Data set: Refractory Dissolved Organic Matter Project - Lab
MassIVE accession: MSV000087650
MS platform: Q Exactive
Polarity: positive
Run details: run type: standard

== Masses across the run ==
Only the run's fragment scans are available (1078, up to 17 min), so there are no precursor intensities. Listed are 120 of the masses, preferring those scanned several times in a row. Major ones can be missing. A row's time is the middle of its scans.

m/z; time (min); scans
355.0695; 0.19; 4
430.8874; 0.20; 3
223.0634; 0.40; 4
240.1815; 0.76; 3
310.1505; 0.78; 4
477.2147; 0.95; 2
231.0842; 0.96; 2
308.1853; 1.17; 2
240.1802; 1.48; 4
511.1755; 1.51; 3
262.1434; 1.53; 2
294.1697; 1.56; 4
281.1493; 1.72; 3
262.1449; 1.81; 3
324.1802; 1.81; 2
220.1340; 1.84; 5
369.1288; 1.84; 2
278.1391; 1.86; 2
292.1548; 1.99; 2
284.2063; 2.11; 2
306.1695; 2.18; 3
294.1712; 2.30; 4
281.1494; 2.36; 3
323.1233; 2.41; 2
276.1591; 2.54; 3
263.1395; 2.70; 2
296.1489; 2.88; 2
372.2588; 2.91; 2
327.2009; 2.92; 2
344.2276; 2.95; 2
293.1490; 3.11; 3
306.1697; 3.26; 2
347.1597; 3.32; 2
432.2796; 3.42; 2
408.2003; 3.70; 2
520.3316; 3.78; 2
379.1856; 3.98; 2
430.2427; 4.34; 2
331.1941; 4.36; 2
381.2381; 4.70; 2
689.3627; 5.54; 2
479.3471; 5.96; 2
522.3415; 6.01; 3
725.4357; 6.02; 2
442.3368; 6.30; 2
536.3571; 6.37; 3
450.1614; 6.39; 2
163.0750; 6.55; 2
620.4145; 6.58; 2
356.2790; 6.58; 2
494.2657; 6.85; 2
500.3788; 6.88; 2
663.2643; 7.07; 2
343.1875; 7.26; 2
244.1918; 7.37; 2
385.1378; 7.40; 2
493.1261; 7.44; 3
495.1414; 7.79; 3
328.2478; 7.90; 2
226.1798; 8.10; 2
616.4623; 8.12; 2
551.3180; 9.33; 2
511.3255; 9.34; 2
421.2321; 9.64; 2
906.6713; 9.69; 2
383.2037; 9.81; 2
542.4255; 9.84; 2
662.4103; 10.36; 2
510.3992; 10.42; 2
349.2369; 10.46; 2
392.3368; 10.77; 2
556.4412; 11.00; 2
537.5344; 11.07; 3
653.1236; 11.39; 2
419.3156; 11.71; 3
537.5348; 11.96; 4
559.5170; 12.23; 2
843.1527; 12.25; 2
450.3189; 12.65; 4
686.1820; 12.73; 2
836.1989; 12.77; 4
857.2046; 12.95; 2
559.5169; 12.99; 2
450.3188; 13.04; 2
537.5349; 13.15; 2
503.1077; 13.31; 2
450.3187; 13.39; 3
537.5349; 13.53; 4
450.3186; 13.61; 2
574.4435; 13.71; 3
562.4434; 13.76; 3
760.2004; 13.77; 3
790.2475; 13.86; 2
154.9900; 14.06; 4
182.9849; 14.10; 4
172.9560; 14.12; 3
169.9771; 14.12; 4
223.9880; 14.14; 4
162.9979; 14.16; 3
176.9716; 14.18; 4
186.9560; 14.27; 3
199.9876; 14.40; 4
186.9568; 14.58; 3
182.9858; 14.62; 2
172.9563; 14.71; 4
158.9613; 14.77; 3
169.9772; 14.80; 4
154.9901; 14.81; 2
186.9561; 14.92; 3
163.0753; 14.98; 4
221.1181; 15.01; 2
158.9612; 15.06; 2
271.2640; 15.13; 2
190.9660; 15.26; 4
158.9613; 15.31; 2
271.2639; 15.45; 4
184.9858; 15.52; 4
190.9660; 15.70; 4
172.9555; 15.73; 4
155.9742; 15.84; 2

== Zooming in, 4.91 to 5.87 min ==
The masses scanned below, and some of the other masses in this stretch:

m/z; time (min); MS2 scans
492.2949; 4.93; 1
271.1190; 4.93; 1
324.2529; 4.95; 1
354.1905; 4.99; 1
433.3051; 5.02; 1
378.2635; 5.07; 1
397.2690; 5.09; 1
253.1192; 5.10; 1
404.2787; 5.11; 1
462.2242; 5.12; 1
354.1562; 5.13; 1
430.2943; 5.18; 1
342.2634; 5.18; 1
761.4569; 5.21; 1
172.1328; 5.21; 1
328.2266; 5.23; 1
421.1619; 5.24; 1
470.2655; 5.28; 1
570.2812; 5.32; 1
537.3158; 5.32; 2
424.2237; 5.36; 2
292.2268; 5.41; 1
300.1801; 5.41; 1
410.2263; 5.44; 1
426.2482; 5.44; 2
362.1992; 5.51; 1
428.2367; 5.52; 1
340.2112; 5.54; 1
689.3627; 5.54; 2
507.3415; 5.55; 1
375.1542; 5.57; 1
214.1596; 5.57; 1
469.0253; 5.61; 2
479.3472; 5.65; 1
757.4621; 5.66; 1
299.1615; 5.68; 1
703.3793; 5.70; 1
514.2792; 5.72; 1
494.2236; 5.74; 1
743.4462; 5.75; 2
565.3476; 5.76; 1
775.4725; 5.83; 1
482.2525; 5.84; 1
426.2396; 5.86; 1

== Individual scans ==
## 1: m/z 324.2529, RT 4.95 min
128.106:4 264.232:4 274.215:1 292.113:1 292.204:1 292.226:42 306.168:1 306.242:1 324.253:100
Likely formula C19H33NO3 ([M+H]+, ion C19H34NO3+). (p = 0.72).
Assigned peaks:
- m/z 324.253 C19H34NO3+ (precursor)
- m/z 292.226 C18H30NO2+ (loss of CH4O)
- m/z 264.232 C17H30NO+ (loss of C2H4O2)
- m/z 128.106 C7H14NO+ (loss of C12H20O2)

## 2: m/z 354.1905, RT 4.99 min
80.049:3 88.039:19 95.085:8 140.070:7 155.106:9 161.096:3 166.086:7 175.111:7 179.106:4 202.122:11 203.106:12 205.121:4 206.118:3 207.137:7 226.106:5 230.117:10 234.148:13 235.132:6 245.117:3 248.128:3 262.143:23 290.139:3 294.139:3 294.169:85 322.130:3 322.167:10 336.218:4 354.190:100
Likely formula C18H27NO6 ([M+H]+, ion C18H28NO6+). (p = 0.93). Class: Carboxylic acids and derivatives.
Chance of each structure for C18H27NO6 [M+H]+:
- COC(=O)CC1C(C(C)=CC=CC(C)C(=O)OC)CNC1C(=O)OC (in silico) 0.12
- none of these 0.88
Assigned peaks:
- m/z 354.190 C18H28NO6+ (precursor)
- m/z 294.169 C16H24NO4+ (loss of C2H4O2)
- m/z 262.143 C15H20NO3+ (loss of C3H8O3)
- m/z 235.132 C14H19O3+ (loss of C4H9NO3)
- m/z 234.148 C14H20NO2+ (loss of C4H8O4)
- m/z 226.106 C11H16NO4+ (loss of C7H12O2)
- m/z 207.137 C13H19O2+ (loss of C5H9NO4)
- m/z 205.121 C13H17O2+ (loss of C5H11NO4)
- m/z 203.106 C13H15O2+ (loss of C5H13NO4)
- m/z 202.122 C13H16NO+ (loss of C5H12O5)
- m/z 179.106 C11H15O2+ (loss of C7H13NO4)
- m/z 175.111 C12H15O+ (loss of C6H13NO5)
- m/z 166.086 C9H12NO2+ (loss of C9H16O4)
- m/z 155.106 C9H15O2+ (loss of C9H13NO4)
- m/z 140.070 C7H10NO2+
- m/z 95.085 C7H11+
- m/z 88.039 C3H6NO2+

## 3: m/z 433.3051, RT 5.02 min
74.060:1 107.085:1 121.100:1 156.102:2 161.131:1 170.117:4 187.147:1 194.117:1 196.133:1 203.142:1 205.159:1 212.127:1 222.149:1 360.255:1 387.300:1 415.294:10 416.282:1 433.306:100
Likely formula C25H40N2O4 ([M+H]+, ion C25H41N2O4+). (p = 0.77).
Assigned peaks:
- m/z 433.306 C25H41N2O4+ (precursor)
- m/z 415.294 C25H39N2O3+ (loss of H2O)
- m/z 387.300 C24H39N2O2+ (loss of CH2O2)
- m/z 222.149 C13H20NO2+
- m/z 212.127 C11H18NO3+
- m/z 205.159 C14H21O+
- m/z 203.142 C14H19O+
- m/z 196.133 C11H18NO2+
- m/z 194.117 C11H16NO2+
- m/z 187.147 C14H19+
- m/z 170.117 C9H16NO2+
- m/z 161.131 C12H17+
- m/z 156.102 C8H14NO2+
- m/z 121.100 C9H13+
- m/z 107.085 C8H11+
- m/z 74.060 C3H8NO+

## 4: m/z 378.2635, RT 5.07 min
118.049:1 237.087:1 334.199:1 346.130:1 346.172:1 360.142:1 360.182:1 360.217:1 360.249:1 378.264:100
Best ion formula, uncertain: C22H36NO4+.

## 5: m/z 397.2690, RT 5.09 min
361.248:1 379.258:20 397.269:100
The ion is C21H37N2O5+. (p = 0.99).
Assigned peaks:
- m/z 397.269 C21H37N2O5+ (precursor)
- m/z 379.258 C21H35N2O4+ (loss of H2O)

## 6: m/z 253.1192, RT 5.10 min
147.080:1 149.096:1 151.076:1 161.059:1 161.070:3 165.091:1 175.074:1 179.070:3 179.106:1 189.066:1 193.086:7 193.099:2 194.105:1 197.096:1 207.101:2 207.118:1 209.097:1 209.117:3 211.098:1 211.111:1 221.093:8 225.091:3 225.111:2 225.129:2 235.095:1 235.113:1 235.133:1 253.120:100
Neutral losses: CH4O to 221.093, C2H4O2 to 193.099. Fragments with one fitting formula: 149.096 C10H13O+. No formula scored well. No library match.

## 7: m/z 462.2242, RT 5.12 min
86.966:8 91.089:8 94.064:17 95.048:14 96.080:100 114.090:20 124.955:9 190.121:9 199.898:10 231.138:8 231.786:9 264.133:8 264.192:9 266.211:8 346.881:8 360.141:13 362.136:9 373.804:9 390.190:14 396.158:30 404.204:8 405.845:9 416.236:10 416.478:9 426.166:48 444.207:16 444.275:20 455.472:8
Fragments with one fitting formula: 96.080 C6H10N+, 94.064 C6H8N+. No formula scored well. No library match.

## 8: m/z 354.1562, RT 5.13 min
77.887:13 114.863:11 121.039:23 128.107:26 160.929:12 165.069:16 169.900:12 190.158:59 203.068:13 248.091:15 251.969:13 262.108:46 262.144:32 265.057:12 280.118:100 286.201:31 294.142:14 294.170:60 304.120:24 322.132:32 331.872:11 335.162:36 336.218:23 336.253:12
No formula scored well. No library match.

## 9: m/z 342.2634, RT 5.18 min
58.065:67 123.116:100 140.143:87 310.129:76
The ion is C19H36NO4+. (p = 1.00).
Assigned peaks:
- m/z 140.143 C9H18N+
- m/z 123.116 C9H15+
- m/z 58.065 C3H8N+

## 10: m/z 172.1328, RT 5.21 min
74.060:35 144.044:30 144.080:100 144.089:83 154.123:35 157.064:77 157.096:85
Likely formula C9H17NO2 ([M+H]+, ion C9H18NO2+).

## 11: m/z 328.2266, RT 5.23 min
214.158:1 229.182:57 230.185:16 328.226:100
Best ion formula, uncertain: C21H30NO2+. (p = 0.83).
Assigned peaks:
- m/z 328.226 C21H30NO2+ (precursor)
- m/z 229.182 C16H23N+•

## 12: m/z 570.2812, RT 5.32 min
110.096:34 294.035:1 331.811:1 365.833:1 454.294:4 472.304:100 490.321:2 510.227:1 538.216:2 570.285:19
Neutral losses: H3PO4 to 472.304. Fragments with one fitting formula: 110.096 C7H12N+. No formula scored well. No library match.

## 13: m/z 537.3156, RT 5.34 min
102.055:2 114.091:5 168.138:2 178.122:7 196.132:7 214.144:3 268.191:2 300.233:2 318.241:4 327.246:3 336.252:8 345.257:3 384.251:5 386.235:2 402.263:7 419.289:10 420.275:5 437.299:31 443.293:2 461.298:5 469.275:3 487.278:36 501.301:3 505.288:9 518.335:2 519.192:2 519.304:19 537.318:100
Best ion formula, uncertain: C28H45N2O8+. (p = 0.79).
Assigned peaks:
- m/z 537.318 C28H45N2O8+ (precursor)
- m/z 519.304 C28H43N2O7+ (loss of H2O)
- m/z 505.288 C27H41N2O7+ (loss of CH4O)
- m/z 487.278 C27H39N2O6+
- m/z 461.298 C26H41N2O5+ (loss of C2H4O3)
- m/z 437.299 C24H41N2O5+ (loss of C4H4O3)
- m/z 420.275 C27H36N2O2+•
- m/z 419.289 C24H39N2O4+ (loss of C4H6O4)
- m/z 402.263 C24H36NO4+ (loss of C4H9NO4)
- m/z 384.251 C24H34NO3+ (loss of C4H11NO5)
- m/z 345.257 C26H33+
- m/z 336.252 C20H34NO3+
- m/z 318.241 C20H32NO2+
- m/z 268.191 C15H26NO3+
- m/z 214.144 C11H20NO3+
- m/z 196.132 C11H18NO2+
- m/z 178.122 C11H16NO+
- m/z 168.138 C10H18NO+
- m/z 114.091 C6H12NO+
- m/z 102.055 C4H8NO2+

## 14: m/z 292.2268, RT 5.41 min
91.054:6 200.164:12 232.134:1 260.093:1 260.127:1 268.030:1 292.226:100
Likely formula C18H29NO2 ([M+H]+, ion C18H30NO2+). (p = 0.91).
Assigned peaks:
- m/z 292.226 C18H30NO2+ (precursor)
- m/z 200.164 C11H22NO2+ (loss of C7H8)
- m/z 91.054 C7H7+

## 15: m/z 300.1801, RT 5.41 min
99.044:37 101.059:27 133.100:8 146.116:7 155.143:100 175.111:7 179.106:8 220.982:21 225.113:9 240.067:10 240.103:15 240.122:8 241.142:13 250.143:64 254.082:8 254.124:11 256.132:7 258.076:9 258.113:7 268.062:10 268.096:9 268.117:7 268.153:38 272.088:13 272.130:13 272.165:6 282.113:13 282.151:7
The ion is C15H26NO5+. (p = 0.91).
Assigned peaks:
- m/z 268.153 C14H22NO4+ (loss of CH4O)
- m/z 250.143 C14H20NO3+
- m/z 241.142 C13H21O4+ (loss of C2H5NO)
- m/z 240.122 C12H18NO4+ (loss of C3H8O)
- m/z 179.106 C11H15O2+ (loss of C4H11NO3)
- m/z 175.111 C12H15O+
- m/z 155.143 C10H19O+ (loss of C5H7NO4)
- m/z 146.116 C7H16NO2+ (loss of C8H10O3)
- m/z 133.100 C10H13+ (loss of C5H13NO5)
- m/z 101.059 C5H9O2+ (loss of C10H17NO3)
- m/z 99.044 C5H7O2+

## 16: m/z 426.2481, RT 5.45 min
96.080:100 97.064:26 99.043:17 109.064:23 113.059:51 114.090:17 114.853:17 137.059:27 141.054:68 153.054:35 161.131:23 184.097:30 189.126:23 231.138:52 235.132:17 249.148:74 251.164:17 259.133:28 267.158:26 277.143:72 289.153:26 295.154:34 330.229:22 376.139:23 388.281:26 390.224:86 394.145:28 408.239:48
Best ion formula, uncertain: C22H36NO7+. (p = 0.86).
Assigned peaks:
- m/z 277.143 C16H21O4+ (loss of C6H15NO3)
- m/z 267.158 C15H23O4+ (loss of C7H13NO3)
- m/z 251.164 C15H23O3+ (loss of C7H13NO4)
- m/z 249.148 C15H21O3+ (loss of C7H15NO4)
- m/z 235.132 C14H19O3+ (loss of C8H17NO4)
- m/z 231.138 C15H19O2+ (loss of C7H17NO5)
- m/z 189.126 C13H17O+
- m/z 184.097 C9H14NO3+
- m/z 153.054 C8H9O3+
- m/z 141.054 C7H9O3+
- m/z 137.059 C8H9O2+
- m/z 114.090 C6H12NO+
- m/z 113.059 C6H9O2+
- m/z 109.064 C7H9O+
- m/z 99.043 C5H7O2+
- m/z 97.064 C6H9O+
- m/z 96.080 C6H10N+

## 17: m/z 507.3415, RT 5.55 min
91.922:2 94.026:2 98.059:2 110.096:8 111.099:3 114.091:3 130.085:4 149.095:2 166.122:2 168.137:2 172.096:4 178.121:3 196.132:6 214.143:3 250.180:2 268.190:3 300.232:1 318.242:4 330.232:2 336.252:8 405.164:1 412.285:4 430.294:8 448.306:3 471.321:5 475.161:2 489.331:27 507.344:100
The ion is C28H47N2O6+. (p = 0.99).
Assigned peaks:
- m/z 507.344 C28H47N2O6+ (precursor)
- m/z 489.331 C28H45N2O5+ (loss of H2O)
- m/z 471.321 C28H43N2O4+ (loss of 2 H2O)
- m/z 430.294 C26H40NO4+ (loss of C2H7NO2)
- m/z 336.252 C20H34NO3+ (loss of C8H13NO3)
- m/z 318.242 C20H32NO2+ (loss of C8H15NO4)
- m/z 300.232 C20H30NO+
- m/z 268.190 C15H26NO3+
- m/z 250.180 C15H24NO2+
- m/z 214.143 C11H20NO3+
- m/z 196.132 C11H18NO2+
- m/z 178.121 C11H16NO+
- m/z 172.096 C8H14NO3+
- m/z 168.137 C10H18NO+
- m/z 166.122 C10H16NO+
- m/z 149.095 C10H13O+
- m/z 130.085 C6H12NO2+
- m/z 114.091 C6H12NO+
- m/z 110.096 C7H12N+
- m/z 98.059 C5H8NO+

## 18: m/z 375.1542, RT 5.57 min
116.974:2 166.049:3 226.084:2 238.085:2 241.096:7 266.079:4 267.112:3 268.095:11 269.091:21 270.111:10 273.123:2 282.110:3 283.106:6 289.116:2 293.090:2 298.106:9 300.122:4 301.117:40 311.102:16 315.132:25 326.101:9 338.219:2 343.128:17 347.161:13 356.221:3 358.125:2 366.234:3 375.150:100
Neutral losses: CH4O to 343.128, C2H4O2 to 315.132. Tentative formulas, best first: C19H23N2O6+ 0.89. Top candidate: [M+H]+ of C19H22N2O6. Under C19H23N2O6+: assigned ions: 343.128 C18H19N2O5+, 326.101 C18H16NO5+, 315.132 C17H19N2O4+, 311.102 C17H15N2O4+, 301.117 C16H17N2O4+, 300.122 C17H18NO4+, 298.106 C17H16NO4+, 293.090 C17H13N2O3+, 289.116 C15H17N2O4+, 283.106 C16H15N2O3+, 273.123 C15H17N2O3+, 270.111 C16H16NO3+, 269.091 C15H13N2O3+, 268.095 C16H14NO3+, 267.112 C16H15N2O2+, 241.096 C14H13N2O2+, 238.085 C15H12NO2+, 166.049 C8H8NO3+. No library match.

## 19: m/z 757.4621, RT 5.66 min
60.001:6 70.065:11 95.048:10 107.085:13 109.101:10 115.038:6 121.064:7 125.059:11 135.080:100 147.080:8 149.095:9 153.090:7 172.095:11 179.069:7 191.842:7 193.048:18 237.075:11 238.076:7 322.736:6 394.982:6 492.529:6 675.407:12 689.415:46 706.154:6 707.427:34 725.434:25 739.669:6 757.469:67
Neutral losses: CH4O to 725.434. Fragments with one fitting formula: 135.080 C9H11O+, 109.101 C8H13+, 107.085 C8H11+, 95.048 C6H7O+, 70.065 C4H8N+. No formula scored well. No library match.

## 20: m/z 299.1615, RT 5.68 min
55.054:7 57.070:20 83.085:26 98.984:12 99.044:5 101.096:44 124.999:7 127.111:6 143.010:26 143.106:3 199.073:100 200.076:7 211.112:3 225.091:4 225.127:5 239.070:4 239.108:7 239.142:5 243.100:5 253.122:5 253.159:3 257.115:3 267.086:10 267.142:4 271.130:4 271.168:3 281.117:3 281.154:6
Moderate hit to Bis(2-butoxyethyl) hydrogen phosphate, CCCCOCCOP(=O)(O)OCCOCCCC; C12H27O6P as [M+H]+. The formula is firmer than the structure.
Assigned peaks:
- m/z 199.073 C6H16O5P+ (loss of C6H12O)
- m/z 143.010 C2H8O5P+ (loss of C10H20O)
- m/z 101.096 C6H13O+ (loss of C6H15O5P)
- m/z 98.984 H4O4P+
- m/z 83.085 C6H11+
- m/z 57.070 C4H9+
- m/z 55.054 C4H7+

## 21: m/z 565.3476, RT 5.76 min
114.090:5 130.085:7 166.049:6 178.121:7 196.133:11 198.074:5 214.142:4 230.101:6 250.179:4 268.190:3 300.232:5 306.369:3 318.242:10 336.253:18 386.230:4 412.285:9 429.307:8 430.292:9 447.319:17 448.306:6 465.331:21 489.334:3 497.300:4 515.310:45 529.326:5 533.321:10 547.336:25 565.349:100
The ion is C30H49N2O8+. (p = 0.95).
Assigned peaks:
- m/z 565.349 C30H49N2O8+ (precursor)
- m/z 547.336 C30H47N2O7+ (loss of H2O)
- m/z 533.321 C29H45N2O7+ (loss of CH4O)
- m/z 529.326 C30H45N2O6+ (loss of 2 H2O)
- m/z 515.310 C29H43N2O6+
- m/z 497.300 C29H41N2O5+
- m/z 465.331 C26H45N2O5+ (loss of C4H4O3)
- m/z 448.306 C26H42NO5+ (loss of C4H7NO3)
- m/z 447.319 C26H43N2O4+ (loss of C4H6O4)
- m/z 412.285 C26H38NO3+ (loss of C4H11NO5)
- m/z 386.230 C23H32NO4+ (loss of C7H17NO4)
- m/z 336.253 C20H34NO3+
- m/z 318.242 C20H32NO2+
- m/z 300.232 C20H30NO+
- m/z 268.190 C15H26NO3+
- m/z 250.179 C15H24NO2+
- m/z 230.101 C10H16NO5+
- m/z 196.133 C11H18NO2+
- m/z 166.049 C8H8NO3+
- m/z 130.085 C6H12NO2+
- m/z 114.090 C6H12NO+

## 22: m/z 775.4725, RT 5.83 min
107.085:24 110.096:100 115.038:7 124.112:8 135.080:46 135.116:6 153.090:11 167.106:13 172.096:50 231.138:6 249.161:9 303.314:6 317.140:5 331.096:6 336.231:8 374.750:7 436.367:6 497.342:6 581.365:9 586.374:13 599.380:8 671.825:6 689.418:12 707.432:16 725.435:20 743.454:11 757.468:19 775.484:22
Fragments with one fitting formula: 172.096 C8H14NO3+, 135.116 C10H15+, 135.080 C9H11O+, 124.112 C8H14N+, 115.038 C5H7O3+, 110.096 C7H12N+, 107.085 C8H11+. No formula scored well. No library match.

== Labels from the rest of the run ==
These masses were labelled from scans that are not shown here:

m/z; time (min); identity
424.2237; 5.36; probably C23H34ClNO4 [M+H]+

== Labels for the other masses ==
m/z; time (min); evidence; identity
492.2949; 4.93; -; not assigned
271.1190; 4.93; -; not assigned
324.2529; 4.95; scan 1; probably C19H33NO3 [M+H]+
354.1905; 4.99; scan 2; probably C18H27NO6 [M+H]+
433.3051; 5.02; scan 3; probably C25H40N2O4 [M+H]+
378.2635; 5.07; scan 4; tentatively C22H36NO4+
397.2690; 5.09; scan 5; C21H37N2O5+
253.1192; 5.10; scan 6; not assigned
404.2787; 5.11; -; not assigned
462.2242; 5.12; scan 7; not assigned
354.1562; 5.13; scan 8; not assigned
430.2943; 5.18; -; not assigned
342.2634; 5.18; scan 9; C19H36NO4+
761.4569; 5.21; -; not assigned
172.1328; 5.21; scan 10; probably C9H17NO2 [M+H]+
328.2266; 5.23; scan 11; tentatively C21H30NO2+
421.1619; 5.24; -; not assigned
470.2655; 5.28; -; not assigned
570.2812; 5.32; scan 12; not assigned
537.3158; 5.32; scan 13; tentatively C28H45N2O8+
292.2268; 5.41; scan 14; probably C18H29NO2 [M+H]+
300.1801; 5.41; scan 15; C15H26NO5+
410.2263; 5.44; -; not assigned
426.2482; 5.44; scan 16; tentatively C22H36NO7+
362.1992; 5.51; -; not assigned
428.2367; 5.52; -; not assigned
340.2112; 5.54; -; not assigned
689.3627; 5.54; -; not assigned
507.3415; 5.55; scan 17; C28H47N2O6+
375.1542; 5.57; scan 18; not assigned
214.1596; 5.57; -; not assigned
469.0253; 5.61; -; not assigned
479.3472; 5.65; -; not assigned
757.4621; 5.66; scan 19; not assigned
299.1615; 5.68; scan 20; tentatively Bis(2-butoxyethyl) hydrogen phosphate or an isomer, C12H27O6P [M+H]+, usually a lab contaminant
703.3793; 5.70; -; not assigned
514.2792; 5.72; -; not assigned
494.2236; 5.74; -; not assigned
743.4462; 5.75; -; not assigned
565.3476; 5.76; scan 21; C30H49N2O8+
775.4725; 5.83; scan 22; not assigned
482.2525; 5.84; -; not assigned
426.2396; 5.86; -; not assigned